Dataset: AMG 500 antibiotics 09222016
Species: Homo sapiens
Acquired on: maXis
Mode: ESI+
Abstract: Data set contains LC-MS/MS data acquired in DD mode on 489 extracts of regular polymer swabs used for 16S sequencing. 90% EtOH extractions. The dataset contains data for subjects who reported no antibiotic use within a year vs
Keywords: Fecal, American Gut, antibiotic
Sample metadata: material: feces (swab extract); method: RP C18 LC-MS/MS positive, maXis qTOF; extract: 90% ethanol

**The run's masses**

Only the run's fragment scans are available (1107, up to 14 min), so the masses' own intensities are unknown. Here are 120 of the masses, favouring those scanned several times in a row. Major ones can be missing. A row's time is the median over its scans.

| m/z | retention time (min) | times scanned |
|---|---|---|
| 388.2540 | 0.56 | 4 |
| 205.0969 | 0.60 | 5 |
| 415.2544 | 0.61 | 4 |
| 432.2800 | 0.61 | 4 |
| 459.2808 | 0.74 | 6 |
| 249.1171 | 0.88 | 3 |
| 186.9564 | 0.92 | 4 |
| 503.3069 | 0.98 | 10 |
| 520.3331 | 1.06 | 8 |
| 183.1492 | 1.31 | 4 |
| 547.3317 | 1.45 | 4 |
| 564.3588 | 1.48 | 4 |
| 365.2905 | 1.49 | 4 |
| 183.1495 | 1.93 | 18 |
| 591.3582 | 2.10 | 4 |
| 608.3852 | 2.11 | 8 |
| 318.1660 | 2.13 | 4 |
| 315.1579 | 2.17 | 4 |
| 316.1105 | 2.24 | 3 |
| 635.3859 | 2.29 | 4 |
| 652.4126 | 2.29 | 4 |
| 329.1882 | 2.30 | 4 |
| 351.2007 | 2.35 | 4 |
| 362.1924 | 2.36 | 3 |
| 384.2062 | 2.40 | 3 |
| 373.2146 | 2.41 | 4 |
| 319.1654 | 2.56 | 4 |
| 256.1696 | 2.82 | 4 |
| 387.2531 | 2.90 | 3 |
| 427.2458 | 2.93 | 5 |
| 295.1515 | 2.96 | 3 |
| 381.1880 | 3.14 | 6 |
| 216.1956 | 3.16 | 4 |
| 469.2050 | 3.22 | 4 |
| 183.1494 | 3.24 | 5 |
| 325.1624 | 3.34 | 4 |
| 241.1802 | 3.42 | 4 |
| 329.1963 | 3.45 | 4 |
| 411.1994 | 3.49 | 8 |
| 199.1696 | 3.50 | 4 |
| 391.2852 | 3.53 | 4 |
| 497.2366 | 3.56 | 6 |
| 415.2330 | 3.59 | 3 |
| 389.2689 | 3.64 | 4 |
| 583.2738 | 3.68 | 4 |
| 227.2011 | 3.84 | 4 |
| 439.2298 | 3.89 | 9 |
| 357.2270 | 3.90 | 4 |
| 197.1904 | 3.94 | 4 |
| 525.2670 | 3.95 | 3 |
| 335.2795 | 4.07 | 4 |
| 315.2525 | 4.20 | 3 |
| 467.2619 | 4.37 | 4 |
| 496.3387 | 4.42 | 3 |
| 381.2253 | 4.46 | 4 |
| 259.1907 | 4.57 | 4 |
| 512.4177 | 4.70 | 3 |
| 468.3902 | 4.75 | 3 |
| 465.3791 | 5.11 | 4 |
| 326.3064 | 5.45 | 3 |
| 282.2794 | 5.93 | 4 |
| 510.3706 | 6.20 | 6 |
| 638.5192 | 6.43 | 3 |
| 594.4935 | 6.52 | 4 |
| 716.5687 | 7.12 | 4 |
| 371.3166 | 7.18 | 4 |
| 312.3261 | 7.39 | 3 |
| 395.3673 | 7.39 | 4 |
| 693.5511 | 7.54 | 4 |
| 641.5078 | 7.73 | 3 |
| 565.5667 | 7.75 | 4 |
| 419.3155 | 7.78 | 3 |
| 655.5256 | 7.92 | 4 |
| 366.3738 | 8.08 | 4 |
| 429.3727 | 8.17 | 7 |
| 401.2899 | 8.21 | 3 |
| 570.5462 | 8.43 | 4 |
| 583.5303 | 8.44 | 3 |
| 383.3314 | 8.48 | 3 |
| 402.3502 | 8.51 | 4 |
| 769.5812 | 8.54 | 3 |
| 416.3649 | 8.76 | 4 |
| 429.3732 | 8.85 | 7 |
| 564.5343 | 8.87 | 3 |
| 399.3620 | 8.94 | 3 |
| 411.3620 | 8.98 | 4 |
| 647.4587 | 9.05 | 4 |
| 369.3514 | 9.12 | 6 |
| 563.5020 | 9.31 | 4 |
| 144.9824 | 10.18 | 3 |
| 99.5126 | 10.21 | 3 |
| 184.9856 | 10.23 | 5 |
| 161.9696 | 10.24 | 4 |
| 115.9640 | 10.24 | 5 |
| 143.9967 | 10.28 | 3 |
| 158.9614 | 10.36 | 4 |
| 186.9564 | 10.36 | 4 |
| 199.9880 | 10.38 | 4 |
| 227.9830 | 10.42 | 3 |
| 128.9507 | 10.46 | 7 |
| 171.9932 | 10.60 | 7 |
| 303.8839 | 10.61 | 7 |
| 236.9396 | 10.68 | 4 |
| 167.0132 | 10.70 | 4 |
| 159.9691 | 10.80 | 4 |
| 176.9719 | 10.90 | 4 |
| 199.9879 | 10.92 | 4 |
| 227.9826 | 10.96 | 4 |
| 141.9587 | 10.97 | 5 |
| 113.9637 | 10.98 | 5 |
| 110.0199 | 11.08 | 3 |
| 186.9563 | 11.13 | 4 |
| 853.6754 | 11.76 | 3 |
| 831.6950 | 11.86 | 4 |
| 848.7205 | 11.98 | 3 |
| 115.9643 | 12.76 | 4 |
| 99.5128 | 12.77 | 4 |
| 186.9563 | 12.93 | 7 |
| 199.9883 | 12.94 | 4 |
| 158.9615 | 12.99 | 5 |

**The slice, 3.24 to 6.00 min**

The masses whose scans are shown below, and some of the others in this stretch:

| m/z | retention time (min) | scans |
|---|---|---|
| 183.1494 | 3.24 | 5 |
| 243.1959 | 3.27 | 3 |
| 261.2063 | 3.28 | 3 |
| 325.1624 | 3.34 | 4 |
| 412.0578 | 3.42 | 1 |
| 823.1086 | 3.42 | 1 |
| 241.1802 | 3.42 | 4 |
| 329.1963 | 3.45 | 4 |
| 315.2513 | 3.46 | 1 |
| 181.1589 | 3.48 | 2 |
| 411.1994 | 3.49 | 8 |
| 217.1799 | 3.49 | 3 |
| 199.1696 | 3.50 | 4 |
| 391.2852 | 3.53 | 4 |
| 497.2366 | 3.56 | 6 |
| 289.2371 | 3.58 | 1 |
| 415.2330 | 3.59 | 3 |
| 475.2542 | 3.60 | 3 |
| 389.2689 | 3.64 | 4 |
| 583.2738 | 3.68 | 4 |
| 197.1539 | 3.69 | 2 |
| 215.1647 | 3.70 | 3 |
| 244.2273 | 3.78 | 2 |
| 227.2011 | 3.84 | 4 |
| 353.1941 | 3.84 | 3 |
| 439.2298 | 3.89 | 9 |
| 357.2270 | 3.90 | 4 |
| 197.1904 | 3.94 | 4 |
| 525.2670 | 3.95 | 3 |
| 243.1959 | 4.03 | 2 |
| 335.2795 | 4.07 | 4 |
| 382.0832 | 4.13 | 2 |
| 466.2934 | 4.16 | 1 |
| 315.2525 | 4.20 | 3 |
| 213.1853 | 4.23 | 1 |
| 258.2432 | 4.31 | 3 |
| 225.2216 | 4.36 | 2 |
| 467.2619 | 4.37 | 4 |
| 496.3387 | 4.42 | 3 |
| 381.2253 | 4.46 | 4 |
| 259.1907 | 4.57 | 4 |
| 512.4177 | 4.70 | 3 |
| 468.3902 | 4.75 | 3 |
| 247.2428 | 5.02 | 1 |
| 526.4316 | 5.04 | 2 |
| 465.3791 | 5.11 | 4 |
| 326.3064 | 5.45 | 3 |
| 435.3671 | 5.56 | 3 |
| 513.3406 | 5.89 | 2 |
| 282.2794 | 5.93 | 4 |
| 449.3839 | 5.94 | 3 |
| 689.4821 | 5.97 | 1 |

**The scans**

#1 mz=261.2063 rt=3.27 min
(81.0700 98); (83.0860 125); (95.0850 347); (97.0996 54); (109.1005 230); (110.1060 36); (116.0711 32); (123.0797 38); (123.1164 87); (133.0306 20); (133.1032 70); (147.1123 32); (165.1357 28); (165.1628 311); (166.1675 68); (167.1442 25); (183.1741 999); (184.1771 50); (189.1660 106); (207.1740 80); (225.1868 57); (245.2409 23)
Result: Ion C14H29O4+, likely [M+H]+ of C14H28O4; structure open. Confidence 0.98.
Candidates for C14H28O4 [M+H]+, with the chance of each:
3,11-dihydroxy-6,8-dimethyldodecanoic acid, CC(O)CCC(C)CC(C)CCC(O)CC(=O)O 0.17
3,14-dihydroxymyristic acid, O=C(O)CC(O)CCCCCCCCCCCO 0.07
CCCCCCCCCC(O)CC(O)CC(=O)O (in silico) 0.06
Ipurolic acid, CCCC(O)CCCCCCCC(O)CC(=O)O 0.04
3,5-dihydroxy-6,8,8-trimethylundecanoic acid, CCCC(C)(C)CC(C)C(O)CC(O)CC(=O)O 0.03
not listed 0.63
Peak formulas, by exact mass:
81.0700 C6H9+
83.0860 C6H11+
95.0850 C7H11+
109.1005 C8H13+
123.1164 C9H15+
165.1628 C12H21+
183.1741 C12H23O+ loss of C2H6O3
207.1740 C14H23O+ loss of 3 H2O

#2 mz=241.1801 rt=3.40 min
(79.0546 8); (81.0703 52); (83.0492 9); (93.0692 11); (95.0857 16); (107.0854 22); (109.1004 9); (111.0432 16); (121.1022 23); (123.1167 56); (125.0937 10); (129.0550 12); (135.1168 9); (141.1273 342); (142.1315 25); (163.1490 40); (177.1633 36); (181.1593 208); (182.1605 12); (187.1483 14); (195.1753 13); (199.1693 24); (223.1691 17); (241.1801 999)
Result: The ion is C14H25O3+. Confidence 0.99.
Peak formulas, by exact mass:
81.0703 C6H9+
95.0857 C7H11+
107.0854 C8H11+
111.0432 C6H7O2+
123.1167 C9H15+
141.1273 C9H17O+
177.1633 C13H21+ loss of CH2O2 + H2O
181.1593 C12H21O+ loss of C2H4O2
187.1483 C14H19+ loss of 3 H2O
199.1693 C12H23O2+ loss of C2H2O
223.1691 C14H23O2+ loss of H2O
241.1801 precursor

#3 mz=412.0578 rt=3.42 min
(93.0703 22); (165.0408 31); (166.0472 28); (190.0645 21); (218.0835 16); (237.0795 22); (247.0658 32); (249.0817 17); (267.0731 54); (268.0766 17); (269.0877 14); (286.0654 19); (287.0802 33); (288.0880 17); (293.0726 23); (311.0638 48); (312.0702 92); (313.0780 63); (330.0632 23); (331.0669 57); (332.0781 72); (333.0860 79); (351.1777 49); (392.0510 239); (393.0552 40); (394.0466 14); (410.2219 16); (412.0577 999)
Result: Likely Carboxylic acid celecoxib, NS(=O)(=O)c1ccc(-n2nc(C(F)(F)F)cc2-c2ccc(C(=O)O)cc2)cc1 (C17H12F3N3O4S, [M+H]+). Confidence 0.80. Likely class: Azoles.
Candidates for C17H12F3N3O4S [M+H]+, with the chance of each:
Carboxylic acid celecoxib, NS(=O)(=O)c1ccc(-n2nc(C(F)(F)F)cc2-c2ccc(C(=O)O)cc2)cc1 0.80
not listed 0.20
Peak formulas, by exact mass:
166.0472 C6H7F3NO+
247.0658 C16H8FN2+
249.0817 C16H10FN2+
269.0877 C16H11F2N2+
287.0802 C16H10F3N2+
293.0726 C14H11F2N2O3+
332.0781 C17H11F3N2O2+•
333.0860 C17H12F3N2O2+ from *c1ccc(-n2nc(C(F)(F)F)cc2-c2ccc(C(=O)O)cc2)cc1
392.0510 C17H12F2N3O4S+ loss of HF
394.0466 C17H11F3N3O3S+ loss of H2O
412.0577 precursor

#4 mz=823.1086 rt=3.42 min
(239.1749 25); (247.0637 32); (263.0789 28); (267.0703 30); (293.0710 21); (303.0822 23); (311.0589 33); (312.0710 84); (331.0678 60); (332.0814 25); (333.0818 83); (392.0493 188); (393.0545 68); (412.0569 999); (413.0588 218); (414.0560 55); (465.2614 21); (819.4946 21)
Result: Appears at about the same time as scan 3, and together they fit one molecule, C17H12F3N3O4S, as [M+H]+ there and [2M+H]+ here. That would make the ion C34H25F6N6O8S2+.

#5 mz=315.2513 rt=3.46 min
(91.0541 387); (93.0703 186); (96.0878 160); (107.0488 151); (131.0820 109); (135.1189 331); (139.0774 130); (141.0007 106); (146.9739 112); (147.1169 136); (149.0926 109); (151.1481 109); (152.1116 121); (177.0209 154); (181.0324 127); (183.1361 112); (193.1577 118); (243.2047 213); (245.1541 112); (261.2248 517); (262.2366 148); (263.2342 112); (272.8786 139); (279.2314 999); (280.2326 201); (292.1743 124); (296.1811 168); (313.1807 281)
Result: Tentative composition C18H35O4+. A better scan would help confirm this. Much of the strong signal is not assigned to this ion.

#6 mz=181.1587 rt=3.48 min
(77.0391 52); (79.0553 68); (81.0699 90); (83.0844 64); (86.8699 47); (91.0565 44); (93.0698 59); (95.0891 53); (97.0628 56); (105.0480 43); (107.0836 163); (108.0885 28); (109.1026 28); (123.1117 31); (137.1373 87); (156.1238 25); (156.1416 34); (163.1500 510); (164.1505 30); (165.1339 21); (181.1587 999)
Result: Ion C12H21O+, likely [M+H]+ of C12H20O; structure open.

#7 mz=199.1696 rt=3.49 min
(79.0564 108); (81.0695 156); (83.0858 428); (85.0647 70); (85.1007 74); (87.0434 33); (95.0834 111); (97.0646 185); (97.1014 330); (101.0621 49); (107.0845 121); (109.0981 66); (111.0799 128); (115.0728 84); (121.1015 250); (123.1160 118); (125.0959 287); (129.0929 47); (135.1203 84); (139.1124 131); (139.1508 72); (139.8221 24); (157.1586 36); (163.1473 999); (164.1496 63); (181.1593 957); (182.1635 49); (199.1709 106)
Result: The ion is C12H23O2+. Confidence 1.00. Likely class: Lactones.
Peak formulas, by exact mass:
81.0695 C6H9+
83.0858 C6H11+
85.0647 C5H9O+
85.1007 C6H13+
97.0646 C6H9O+
97.1014 C7H13+
107.0845 C8H11+
111.0799 C7H11O+ loss of C5H12O
121.1015 C9H13+
123.1160 C9H15+ loss of C3H8O2
125.0959 C8H13O+ loss of C4H10O
139.1124 C9H15O+ loss of C3H8O
163.1473 C12H19+ loss of 2 H2O
181.1593 C12H21O+ loss of H2O
199.1709 precursor

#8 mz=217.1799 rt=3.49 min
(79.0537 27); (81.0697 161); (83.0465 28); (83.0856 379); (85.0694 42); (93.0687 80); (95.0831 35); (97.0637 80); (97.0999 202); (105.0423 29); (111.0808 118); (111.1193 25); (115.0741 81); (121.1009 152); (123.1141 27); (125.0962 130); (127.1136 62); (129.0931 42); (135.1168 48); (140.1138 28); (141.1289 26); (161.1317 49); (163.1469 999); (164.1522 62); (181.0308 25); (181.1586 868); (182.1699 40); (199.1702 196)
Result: The ion is C12H25O3+. Another ion of the same compound would help confirm this. Confidence 0.98.
Peak formulas, by exact mass:
81.0697 C6H9+
83.0856 C6H11+
111.0808 C7H11O+
121.1009 C9H13+
135.1168 C10H15+
181.1586 C12H21O+ loss of 2 H2O
199.1702 C12H23O2+ loss of H2O

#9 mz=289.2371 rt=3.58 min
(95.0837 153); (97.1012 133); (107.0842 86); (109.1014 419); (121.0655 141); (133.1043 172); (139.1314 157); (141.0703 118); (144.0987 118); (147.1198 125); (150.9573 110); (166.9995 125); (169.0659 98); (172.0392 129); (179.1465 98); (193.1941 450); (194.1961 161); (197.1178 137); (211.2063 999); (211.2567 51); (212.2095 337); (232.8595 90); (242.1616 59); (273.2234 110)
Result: The ion is C16H33O4+. Confidence 0.92.
Peak formulas, by exact mass:
97.1012 C7H13+
109.1014 C8H13+
121.0655 C8H9O+
193.1941 C14H25+
211.2063 C14H27O+ loss of C2H6O3

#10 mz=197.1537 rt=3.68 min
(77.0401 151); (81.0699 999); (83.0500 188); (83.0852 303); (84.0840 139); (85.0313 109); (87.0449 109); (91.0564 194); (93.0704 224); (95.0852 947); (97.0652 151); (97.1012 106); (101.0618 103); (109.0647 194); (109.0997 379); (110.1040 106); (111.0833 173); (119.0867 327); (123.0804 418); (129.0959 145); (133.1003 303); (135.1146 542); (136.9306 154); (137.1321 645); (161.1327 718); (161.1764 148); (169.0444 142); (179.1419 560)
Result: The ion is C12H21O2+. Confidence 1.00.
Peak formulas, by exact mass:
81.0699 C6H9+
83.0500 C5H7O+
83.0852 C6H11+
87.0449 C4H7O2+
93.0704 C7H9+
95.0852 C7H11+
97.0652 C6H9O+
97.1012 C7H13+
109.0647 C7H9O+ loss of C5H12O
123.0804 C8H11O+ loss of C4H10O
133.1003 C10H13+
137.1321 C10H17+ loss of C2H4O2
161.1327 C12H17+ loss of 2 H2O

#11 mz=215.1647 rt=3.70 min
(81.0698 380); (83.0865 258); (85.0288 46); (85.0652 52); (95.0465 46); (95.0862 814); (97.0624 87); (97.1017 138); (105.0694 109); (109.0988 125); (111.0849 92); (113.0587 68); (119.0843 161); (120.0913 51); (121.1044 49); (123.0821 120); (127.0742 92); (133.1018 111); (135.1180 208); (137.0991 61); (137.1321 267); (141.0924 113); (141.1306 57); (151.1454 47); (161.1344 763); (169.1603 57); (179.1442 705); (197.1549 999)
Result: The ion is C12H23O3+. Another ion of the same compound would help confirm this.

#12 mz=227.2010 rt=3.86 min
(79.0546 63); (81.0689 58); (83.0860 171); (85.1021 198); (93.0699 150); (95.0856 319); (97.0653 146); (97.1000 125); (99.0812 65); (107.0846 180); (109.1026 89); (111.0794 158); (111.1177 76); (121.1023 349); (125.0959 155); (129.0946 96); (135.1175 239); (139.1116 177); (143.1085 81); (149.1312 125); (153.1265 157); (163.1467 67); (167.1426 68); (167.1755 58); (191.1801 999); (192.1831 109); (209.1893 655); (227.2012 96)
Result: The ion is C14H27O2+. Confidence 1.00.
Peak formulas, by exact mass:
79.0546 C6H7+
81.0689 C6H9+
83.0860 C6H11+
85.1021 C6H13+
93.0699 C7H9+
95.0856 C7H11+
97.0653 C6H9O+
99.0812 C6H11O+
107.0846 C8H11+
111.1177 C8H15+
125.0959 C8H13O+
139.1116 C9H15O+ loss of C5H12O
153.1265 C10H17O+ loss of C4H10O
167.1426 C11H19O+ loss of C3H8O
191.1801 C14H23+ loss of 2 H2O
209.1893 C14H25O+ loss of H2O
227.2012 precursor

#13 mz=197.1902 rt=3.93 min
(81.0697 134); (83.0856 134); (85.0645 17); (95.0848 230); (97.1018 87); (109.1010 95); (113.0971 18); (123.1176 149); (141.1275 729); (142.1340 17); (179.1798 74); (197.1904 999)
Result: Ion C13H25O+, likely [M+H]+ of C13H24O; structure open. Confidence 0.92.
Peak formulas, by exact mass:
81.0697 C6H9+
83.0856 C6H11+
95.0848 C7H11+
97.1018 C7H13+
109.1010 C8H13+ loss of C5H12O
123.1176 C9H15+ loss of C4H10O
141.1275 C9H17O+ loss of C4H8
179.1798 C13H23+ loss of H2O
197.1904 precursor

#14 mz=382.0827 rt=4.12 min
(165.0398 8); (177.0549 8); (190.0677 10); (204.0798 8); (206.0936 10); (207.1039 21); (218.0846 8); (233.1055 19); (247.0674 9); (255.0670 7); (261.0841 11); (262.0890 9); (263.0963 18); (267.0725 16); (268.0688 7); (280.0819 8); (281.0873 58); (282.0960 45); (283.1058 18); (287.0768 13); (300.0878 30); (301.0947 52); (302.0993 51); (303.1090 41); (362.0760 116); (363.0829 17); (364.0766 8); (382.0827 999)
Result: Level 3: C17H14F3N3O2S | [M+H]+ | celecoxib or isomer | Cc1ccc(-c2cc(C(F)(F)F)nn2-c2ccc(S(N)(=O)=O)cc2)cc1. (Organoheterocyclic compounds / Azoles).
Peak formulas, by exact mass:
207.1039 C15H13N+•
281.0873 C17H11F2N2+
283.1058 C14H14F3N2O+ loss of C3HNOS
287.0768 C16H14FNOS+•
300.0878 C17H11F3N2+•
301.0947 C17H12F3N2+ loss of H3NO2S
302.0993 C17H14F2NO2+ loss of HFN2S
303.1090 C17H14F3N2+ loss of HNO2S
362.0760 C17H14F2N3O2S+ loss of HF
363.0829 C17H15F2N3O2S+•
382.0827 precursor

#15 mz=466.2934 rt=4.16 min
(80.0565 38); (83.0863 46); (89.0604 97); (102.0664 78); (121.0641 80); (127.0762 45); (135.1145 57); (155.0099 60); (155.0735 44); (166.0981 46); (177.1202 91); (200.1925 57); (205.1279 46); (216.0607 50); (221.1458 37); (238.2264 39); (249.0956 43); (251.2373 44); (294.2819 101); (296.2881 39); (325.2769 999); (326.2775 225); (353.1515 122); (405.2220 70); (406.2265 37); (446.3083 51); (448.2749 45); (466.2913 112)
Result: The ion is C22H45NO7P+.

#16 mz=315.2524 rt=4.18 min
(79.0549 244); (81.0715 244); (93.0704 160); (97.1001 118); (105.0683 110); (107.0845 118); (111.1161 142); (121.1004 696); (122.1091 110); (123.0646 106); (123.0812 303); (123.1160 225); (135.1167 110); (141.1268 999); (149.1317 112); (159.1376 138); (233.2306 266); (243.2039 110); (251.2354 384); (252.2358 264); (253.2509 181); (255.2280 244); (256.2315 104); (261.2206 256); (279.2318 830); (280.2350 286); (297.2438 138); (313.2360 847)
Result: Ion C18H35O4+, likely [M+H]+ of C18H34O4; structure open. Confidence 0.95.
Peak formulas, by exact mass:
79.0549 C6H7+
93.0704 C7H9+
97.1001 C7H13+
107.0845 C8H11+
111.1161 C8H15+
121.1004 C9H13+
123.0646 C4H11O4+
123.0812 C8H11O+
123.1160 C9H15+
135.1167 C10H15+
141.1268 C9H17O+
149.1317 C11H17+
159.1376 C9H19O2+
261.2206 C18H29O+ loss of 3 H2O
279.2318 C18H31O2+ loss of 2 H2O
297.2438 C18H33O3+ loss of H2O

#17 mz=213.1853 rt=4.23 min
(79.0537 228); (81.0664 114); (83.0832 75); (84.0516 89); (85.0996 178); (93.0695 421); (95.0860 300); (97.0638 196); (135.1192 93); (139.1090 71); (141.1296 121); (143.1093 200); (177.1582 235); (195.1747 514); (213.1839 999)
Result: Ion C13H25O2+, likely [M+H]+ of C13H24O2; structure open. Confidence 0.95.
Candidates for C13H24O2 [M+H]+, with the chance of each:
delta-Tridecalactone, CCCCCCCCC1CCCC(=O)O1 0.10
10-methyldodecan-5-olide, CCC(C)CCCCC1CCCC(=O)O1 0.04
not listed 0.86
Peak formulas, by exact mass:
79.0537 C6H7+
93.0695 C7H9+
95.0860 C7H11+
97.0638 C6H9O+
195.1747 C13H23O+ loss of H2O
213.1839 precursor

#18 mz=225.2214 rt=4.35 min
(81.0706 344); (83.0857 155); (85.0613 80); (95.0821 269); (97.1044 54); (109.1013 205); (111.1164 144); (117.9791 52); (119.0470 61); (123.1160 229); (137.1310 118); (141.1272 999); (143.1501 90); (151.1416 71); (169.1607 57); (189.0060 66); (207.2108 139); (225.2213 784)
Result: The ion is C15H29O+. Confidence 0.98.
Peak formulas, by exact mass:
81.0706 C6H9+
83.0857 C6H11+
109.1013 C8H13+
111.1164 C8H15+
123.1160 C9H15+
141.1272 C9H17O+ loss of C6H12
207.2108 C15H27+ loss of H2O
225.2213 precursor

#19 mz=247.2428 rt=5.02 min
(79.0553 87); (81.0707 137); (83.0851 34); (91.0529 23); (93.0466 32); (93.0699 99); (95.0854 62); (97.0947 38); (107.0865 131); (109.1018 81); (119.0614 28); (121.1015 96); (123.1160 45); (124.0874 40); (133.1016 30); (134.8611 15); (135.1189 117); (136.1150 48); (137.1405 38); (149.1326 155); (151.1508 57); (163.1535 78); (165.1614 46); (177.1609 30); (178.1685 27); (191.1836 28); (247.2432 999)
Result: The ion is C18H31+. A better scan would help confirm this.

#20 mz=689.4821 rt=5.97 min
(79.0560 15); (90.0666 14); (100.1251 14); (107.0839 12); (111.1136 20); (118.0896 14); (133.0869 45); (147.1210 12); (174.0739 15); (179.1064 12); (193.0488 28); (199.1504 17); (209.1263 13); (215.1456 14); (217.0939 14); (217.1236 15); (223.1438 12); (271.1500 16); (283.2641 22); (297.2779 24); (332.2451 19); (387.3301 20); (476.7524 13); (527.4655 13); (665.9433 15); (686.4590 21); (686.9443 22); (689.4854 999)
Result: Unknown.

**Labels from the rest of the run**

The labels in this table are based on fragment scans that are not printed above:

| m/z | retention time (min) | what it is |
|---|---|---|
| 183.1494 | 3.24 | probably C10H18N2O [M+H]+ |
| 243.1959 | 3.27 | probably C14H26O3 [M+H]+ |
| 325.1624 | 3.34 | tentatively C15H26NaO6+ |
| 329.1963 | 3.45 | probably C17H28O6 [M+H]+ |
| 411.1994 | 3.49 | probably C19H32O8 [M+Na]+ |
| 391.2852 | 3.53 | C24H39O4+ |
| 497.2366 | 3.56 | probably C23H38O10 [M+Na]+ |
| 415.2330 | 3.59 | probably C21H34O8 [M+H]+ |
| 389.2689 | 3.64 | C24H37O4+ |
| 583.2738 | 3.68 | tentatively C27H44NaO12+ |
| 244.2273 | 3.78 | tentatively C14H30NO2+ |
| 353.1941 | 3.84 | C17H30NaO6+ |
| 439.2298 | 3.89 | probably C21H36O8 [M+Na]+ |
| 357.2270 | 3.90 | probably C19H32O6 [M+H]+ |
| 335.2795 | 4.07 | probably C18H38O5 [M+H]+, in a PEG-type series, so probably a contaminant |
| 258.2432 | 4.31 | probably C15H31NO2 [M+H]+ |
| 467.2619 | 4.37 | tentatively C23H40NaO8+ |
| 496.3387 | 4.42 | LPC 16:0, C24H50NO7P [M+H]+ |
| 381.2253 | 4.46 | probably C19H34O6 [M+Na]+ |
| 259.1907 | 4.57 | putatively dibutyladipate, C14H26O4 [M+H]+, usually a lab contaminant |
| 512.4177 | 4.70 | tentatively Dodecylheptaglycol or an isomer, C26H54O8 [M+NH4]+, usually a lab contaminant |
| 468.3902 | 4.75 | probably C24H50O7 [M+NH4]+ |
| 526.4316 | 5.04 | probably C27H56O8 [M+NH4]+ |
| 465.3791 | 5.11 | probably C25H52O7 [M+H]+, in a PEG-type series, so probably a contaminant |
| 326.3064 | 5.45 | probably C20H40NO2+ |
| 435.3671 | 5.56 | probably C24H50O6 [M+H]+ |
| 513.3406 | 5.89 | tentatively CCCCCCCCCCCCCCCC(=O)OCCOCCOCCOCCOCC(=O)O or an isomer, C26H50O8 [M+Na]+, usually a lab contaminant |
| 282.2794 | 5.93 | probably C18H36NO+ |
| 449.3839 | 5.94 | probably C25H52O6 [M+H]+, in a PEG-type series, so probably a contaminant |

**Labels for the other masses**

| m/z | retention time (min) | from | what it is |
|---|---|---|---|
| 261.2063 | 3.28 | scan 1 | probably C14H28O4 [M+H]+ |
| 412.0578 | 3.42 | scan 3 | likely Carboxylic acid celecoxib, C17H12F3N3O4S [M+H]+ |
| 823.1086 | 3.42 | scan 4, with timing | probably [2M+H]+ of the molecule that gives 412.0578 (likely Carboxylic acid celecoxib) |
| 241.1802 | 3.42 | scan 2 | C14H25O3+ |
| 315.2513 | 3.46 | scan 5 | tentatively C18H35O4+ (the spectrum may be mixed) |
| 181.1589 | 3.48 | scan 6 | probably C12H20O [M+H]+ |
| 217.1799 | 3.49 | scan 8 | probably C12H25O3+ |
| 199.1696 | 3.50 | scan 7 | C12H23O2+ |
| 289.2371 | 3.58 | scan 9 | C16H33O4+ |
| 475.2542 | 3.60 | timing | probably [M+H]+ of the molecule that gives 497.2366 (C23H38O10) |
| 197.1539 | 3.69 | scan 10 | C12H21O2+ |
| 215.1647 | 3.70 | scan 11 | probably C12H23O3+ |
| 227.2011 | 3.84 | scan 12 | C14H27O2+ |
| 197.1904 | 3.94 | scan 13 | probably C13H24O [M+H]+ |
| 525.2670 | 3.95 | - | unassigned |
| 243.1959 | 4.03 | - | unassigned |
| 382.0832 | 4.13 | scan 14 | tentatively celecoxib or an isomer, C17H14F3N3O2S [M+H]+ |
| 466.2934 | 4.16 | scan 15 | probably C22H45NO7P+ |
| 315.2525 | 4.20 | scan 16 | probably C18H34O4 [M+H]+ |
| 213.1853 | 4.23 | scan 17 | probably C13H24O2 [M+H]+ |
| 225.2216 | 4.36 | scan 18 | C15H29O+ |
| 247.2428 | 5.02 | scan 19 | probably C18H31+ |
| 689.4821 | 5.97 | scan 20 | unassigned |

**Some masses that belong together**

- At 3.42 min, 2 masses probably come from one molecule, likely Carboxylic acid celecoxib (C17H12F3N3O4S): 412.0578 [M+H]+ and 823.1086 [2M+H]+.
- At 3.56 min, 2 masses probably come from one molecule, C23H38O10: 497.2366 [M+Na]+ and 475.2542 [M+H]+.